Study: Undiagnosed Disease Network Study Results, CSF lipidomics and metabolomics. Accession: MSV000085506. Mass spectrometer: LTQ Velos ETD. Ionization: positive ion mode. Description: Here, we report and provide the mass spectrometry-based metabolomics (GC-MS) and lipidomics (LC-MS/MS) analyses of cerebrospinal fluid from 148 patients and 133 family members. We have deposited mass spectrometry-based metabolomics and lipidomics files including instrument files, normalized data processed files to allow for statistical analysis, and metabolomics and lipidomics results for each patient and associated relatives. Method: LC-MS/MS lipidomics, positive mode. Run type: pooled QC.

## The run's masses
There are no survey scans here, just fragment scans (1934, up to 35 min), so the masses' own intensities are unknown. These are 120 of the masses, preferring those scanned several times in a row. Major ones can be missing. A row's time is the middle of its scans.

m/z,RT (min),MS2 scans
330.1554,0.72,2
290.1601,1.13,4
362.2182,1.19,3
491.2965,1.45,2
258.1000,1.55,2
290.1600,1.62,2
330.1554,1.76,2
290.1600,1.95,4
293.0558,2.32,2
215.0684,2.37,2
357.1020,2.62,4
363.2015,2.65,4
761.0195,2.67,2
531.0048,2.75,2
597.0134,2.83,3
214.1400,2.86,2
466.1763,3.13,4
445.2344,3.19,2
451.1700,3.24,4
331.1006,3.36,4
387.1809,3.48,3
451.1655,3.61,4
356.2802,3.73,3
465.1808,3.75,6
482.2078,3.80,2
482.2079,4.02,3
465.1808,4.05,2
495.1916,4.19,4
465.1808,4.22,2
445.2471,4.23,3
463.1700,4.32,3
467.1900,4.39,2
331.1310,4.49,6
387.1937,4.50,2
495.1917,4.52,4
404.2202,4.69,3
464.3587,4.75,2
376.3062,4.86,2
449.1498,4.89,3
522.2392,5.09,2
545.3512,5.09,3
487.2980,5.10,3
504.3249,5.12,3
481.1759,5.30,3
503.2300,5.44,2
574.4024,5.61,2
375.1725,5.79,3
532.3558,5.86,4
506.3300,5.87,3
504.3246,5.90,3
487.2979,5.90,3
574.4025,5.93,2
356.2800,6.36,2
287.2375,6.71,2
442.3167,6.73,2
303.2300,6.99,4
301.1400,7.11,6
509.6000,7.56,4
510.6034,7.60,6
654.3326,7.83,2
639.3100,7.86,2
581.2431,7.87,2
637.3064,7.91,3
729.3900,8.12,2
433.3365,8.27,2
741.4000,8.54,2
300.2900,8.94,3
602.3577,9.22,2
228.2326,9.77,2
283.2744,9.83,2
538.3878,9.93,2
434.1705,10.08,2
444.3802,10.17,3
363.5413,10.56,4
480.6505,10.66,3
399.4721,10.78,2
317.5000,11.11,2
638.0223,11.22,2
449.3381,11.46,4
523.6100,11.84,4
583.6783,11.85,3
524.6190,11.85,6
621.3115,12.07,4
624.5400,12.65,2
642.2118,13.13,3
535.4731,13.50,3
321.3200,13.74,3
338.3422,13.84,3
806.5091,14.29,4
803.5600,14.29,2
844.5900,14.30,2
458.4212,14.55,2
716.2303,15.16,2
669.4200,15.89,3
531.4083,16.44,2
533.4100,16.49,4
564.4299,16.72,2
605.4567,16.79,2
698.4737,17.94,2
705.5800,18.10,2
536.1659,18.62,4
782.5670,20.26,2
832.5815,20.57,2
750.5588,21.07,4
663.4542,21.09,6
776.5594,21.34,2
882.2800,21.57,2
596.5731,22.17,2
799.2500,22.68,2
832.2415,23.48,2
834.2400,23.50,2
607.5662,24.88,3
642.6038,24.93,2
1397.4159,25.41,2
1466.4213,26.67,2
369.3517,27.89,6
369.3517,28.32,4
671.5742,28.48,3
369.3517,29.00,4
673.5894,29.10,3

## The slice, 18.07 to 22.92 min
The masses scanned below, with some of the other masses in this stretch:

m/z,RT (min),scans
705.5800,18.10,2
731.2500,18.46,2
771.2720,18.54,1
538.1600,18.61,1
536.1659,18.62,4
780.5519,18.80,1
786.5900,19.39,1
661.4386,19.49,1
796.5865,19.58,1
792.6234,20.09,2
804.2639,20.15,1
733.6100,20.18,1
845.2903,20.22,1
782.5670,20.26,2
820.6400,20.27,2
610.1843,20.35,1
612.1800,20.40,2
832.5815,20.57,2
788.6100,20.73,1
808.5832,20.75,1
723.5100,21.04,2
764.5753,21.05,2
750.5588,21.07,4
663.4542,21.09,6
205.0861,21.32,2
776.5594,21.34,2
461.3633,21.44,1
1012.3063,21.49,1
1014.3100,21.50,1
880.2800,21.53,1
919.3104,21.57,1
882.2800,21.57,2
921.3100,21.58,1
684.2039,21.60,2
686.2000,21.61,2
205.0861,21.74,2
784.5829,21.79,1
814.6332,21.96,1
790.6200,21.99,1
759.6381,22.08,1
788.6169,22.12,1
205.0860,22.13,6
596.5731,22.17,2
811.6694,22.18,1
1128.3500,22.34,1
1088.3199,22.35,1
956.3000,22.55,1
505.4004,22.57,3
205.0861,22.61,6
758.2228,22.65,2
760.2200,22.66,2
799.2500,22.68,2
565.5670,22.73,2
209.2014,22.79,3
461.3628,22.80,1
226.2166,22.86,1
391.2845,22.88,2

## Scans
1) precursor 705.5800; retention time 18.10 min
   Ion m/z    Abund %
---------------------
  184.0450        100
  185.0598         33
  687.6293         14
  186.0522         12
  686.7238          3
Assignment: Formula candidates: C40H82O7P+ 0.23. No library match.

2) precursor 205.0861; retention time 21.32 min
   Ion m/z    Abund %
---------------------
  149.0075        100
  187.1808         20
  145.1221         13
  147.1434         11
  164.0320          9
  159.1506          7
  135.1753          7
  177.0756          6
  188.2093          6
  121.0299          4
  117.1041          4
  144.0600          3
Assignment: Best ion formula, uncertain: C12H13O3+. A better scan would help confirm this. Much of the strong signal is not assigned to this ion.

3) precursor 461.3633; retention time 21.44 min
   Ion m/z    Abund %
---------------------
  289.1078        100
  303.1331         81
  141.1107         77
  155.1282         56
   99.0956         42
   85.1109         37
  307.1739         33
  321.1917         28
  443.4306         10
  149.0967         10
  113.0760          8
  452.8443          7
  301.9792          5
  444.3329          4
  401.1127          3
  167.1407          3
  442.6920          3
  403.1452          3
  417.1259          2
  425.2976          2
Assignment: Ion formula C29H49O4+; adduct and structure open. A better scan would help confirm this. Much of the strong signal is not assigned to this ion.

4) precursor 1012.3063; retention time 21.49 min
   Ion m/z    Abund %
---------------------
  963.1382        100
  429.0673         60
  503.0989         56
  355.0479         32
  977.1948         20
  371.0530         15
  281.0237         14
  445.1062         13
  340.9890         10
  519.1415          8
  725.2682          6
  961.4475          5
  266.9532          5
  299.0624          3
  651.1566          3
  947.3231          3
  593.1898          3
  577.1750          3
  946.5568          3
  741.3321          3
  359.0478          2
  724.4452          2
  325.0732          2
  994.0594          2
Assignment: Reads as siloxane background ion. A better scan would help confirm this.

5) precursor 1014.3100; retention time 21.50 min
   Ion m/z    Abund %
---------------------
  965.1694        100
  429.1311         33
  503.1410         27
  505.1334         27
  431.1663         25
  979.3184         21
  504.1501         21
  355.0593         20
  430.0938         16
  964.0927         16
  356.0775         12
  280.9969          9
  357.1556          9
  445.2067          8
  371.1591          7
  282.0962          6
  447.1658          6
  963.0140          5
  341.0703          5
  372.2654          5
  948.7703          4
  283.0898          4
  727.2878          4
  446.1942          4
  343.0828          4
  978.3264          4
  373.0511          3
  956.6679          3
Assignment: Reads as siloxane background ion. A better scan would help confirm this.

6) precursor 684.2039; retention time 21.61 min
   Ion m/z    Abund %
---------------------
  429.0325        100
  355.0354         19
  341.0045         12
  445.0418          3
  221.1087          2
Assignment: Reads as siloxane background ion. A better scan would help confirm this.

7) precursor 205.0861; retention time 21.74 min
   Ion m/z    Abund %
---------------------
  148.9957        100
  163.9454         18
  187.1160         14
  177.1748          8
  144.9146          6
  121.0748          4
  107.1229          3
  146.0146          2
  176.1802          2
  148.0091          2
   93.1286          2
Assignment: Best ion formula, uncertain: C12H13O3+. A better scan would help confirm this. Much of the strong signal is not assigned to this ion.

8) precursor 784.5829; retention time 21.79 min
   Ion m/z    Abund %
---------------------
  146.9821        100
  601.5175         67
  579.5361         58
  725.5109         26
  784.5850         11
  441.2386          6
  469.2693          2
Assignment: Best ion formula, uncertain: C42H84NNaO8P+. Likely class: Glycerophospholipids.
Peak assignments: m/z 146.9821 C2H5NaO4P+; m/z 441.2386 C21H39NaO6P+; m/z 725.5109 C39H75NaO8P+ (C3H9N lost); m/z 784.5850 C42H84NNaO8P+ (precursor)

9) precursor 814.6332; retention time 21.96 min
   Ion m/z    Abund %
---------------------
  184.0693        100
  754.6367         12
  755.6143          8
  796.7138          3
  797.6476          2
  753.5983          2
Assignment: Best ion formula, uncertain: C46H89NO8P+.

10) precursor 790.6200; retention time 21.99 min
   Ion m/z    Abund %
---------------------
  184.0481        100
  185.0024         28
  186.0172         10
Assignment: Best ion formula, uncertain: C47H84NO8+. A better scan would help confirm this. Much of the strong signal is not assigned to this ion.

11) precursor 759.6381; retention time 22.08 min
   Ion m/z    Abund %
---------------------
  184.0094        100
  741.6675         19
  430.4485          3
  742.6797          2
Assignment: Best ion formula, uncertain: C43H88N2O6P+. A better scan would help confirm this. Much of the strong signal is not assigned to this ion.

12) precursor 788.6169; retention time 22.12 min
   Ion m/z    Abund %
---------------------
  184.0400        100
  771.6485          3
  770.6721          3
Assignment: Likely the lipid PC 36:1 (C44H86NO8P, [M+H]+).
Peak assignments: m/z 184.0400 C11H6NO2+

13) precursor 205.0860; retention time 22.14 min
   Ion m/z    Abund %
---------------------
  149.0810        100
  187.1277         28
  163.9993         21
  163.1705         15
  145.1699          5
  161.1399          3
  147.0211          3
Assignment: Best ion formula, uncertain: C12H13O3+. A better scan would help confirm this. Much of the strong signal is not assigned to this ion.

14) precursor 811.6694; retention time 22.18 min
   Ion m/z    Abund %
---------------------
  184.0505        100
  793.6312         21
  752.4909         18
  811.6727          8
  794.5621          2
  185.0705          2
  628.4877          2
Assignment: Likely the lipid SM 42:3;O2 (C47H91N2O6P, [M+H]+). A better scan would help confirm this.

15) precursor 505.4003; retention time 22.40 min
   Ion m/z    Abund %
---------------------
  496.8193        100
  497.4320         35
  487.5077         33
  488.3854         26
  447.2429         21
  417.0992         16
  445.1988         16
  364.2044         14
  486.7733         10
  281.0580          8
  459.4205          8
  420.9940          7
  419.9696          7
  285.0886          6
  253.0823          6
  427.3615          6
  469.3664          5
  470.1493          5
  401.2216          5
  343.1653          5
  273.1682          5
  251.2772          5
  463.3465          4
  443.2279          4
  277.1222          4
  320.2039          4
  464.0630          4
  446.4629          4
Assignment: Best ion formula, uncertain: C30H53N2O4+. A better scan would help confirm this. Much of the strong signal is not assigned to this ion.

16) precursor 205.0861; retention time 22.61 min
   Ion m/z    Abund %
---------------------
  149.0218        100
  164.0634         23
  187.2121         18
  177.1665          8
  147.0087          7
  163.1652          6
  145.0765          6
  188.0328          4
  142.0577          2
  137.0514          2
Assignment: Best ion formula, uncertain: C12H13O3+. A better scan would help confirm this. Much of the strong signal is not assigned to this ion.

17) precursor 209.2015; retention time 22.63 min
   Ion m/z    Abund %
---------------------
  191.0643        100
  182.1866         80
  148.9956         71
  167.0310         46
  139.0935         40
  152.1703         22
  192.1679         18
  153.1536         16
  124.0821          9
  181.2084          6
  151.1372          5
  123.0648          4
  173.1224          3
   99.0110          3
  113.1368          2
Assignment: Ion formula C13H25N2+; adduct and structure open. A better scan would help confirm this. Much of the strong signal is not assigned to this ion.

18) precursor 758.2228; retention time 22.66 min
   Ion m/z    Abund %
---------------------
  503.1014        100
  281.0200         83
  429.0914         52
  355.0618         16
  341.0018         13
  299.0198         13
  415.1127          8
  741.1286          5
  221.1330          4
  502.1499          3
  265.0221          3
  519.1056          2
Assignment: Reads as siloxane background ion. A better scan would help confirm this.

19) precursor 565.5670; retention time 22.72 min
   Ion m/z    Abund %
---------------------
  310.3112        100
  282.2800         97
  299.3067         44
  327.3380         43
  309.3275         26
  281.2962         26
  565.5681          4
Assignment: Likely N-[2-(hexadecanoylamino)ethyl]octadecanamide, CCCCCCCCCCCCCCCCCC(=O)NCCNC(=O)CCCCCCCCCCCCCCC or a close isomer (C36H72N2O2, [M+H]+). Likely class: Fatty Acyls.
Peak assignments: m/z 281.2962 C18H37N2+; m/z 282.2800 C18H36NO+; m/z 299.3067 C18H39N2O+; m/z 309.3275 C20H41N2+; m/z 310.3112 C20H40NO+; m/z 327.3380 C20H43N2O+; m/z 565.5681 C36H73N2O2+ (precursor)

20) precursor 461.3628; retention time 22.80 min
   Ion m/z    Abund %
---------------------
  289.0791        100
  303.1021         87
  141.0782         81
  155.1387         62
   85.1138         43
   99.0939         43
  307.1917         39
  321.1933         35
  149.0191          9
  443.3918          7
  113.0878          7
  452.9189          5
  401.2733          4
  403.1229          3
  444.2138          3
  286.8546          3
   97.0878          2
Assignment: Ion formula C29H49O4+; adduct and structure open. A better scan would help confirm this. Much of the strong signal is not assigned to this ion.

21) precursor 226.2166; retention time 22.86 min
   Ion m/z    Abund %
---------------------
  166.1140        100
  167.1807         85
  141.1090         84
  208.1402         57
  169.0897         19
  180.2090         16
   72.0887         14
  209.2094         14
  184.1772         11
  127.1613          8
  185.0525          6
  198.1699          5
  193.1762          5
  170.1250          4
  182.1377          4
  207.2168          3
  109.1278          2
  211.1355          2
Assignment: Best ion formula, uncertain: C14H28NO+. Much of the strong signal is not assigned to this ion.

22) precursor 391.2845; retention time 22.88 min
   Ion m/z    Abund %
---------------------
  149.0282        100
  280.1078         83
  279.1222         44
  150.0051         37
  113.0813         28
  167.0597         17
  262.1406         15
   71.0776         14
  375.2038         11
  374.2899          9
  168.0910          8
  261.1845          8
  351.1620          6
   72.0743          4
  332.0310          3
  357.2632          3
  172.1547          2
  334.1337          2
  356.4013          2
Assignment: Best ion formula, uncertain: C24H39O4+. Much of the strong signal is not assigned to this ion.

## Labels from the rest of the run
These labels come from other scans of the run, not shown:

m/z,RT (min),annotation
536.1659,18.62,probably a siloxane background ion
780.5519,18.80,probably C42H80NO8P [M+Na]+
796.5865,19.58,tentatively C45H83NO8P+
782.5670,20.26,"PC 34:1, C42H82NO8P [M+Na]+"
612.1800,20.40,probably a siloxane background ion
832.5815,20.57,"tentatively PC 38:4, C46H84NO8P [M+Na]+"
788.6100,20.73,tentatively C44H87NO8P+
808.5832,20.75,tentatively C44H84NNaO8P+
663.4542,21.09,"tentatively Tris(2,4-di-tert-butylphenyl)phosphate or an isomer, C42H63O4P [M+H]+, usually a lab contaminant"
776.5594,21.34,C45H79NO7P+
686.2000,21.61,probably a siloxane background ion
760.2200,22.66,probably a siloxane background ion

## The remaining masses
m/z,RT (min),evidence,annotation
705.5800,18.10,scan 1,unassigned
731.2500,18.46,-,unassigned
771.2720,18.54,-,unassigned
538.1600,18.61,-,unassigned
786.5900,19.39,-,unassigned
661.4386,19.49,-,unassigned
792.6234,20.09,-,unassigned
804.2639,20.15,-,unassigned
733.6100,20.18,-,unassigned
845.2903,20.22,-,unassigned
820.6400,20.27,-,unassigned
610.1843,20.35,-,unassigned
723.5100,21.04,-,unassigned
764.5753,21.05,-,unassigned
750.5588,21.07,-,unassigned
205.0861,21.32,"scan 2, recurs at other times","tentatively C12H13O3+ (the spectrum may be mixed) (perhaps background, or a peak's tail)"
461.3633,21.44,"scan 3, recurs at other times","probably C29H49O4+ (the spectrum may be mixed) (perhaps background, or a peak's tail)"
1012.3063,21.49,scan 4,probably a siloxane background ion
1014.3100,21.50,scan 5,probably a siloxane background ion
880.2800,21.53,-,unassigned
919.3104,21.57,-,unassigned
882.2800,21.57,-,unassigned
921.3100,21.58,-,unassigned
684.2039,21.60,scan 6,probably a siloxane background ion
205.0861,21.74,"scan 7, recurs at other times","tentatively C12H13O3+ (the spectrum may be mixed) (perhaps background, or a peak's tail)"
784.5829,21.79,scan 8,tentatively C42H84NNaO8P+
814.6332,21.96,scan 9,tentatively C46H89NO8P+
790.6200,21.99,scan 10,tentatively C47H84NO8+ (the spectrum may be mixed)
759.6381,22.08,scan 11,tentatively C43H88N2O6P+ (the spectrum may be mixed)
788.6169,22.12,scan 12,"likely PC 36:1, C44H86NO8P [M+H]+"
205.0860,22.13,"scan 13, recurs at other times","tentatively C12H13O3+ (the spectrum may be mixed) (perhaps background, or a peak's tail)"
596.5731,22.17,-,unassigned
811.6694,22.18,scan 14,"likely SM 42:3;O2, C47H91N2O6P [M+H]+"
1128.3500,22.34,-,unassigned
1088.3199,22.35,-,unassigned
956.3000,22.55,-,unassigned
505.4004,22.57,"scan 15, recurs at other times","tentatively C30H53N2O4+ (the spectrum may be mixed) (perhaps background, or a peak's tail)"
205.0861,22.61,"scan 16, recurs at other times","tentatively C12H13O3+ (the spectrum may be mixed) (perhaps background, or a peak's tail)"
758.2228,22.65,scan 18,probably a siloxane background ion
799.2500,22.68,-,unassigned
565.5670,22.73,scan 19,"likely N-[2-(hexadecanoylamino)ethyl]octadecanamide or an isomer, C36H72N2O2 [M+H]+, usually a lab contaminant"
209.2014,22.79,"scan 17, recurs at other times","probably C13H25N2+ (the spectrum may be mixed) (perhaps background, or a peak's tail)"
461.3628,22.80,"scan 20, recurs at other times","probably C29H49O4+ (the spectrum may be mixed) (perhaps background, or a peak's tail)"
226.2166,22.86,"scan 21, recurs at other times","tentatively C14H28NO+ (the spectrum may be mixed) (perhaps background, or a peak's tail)"
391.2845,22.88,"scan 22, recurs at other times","tentatively C24H39O4+ (the spectrum may be mixed) (perhaps background, or a peak's tail)"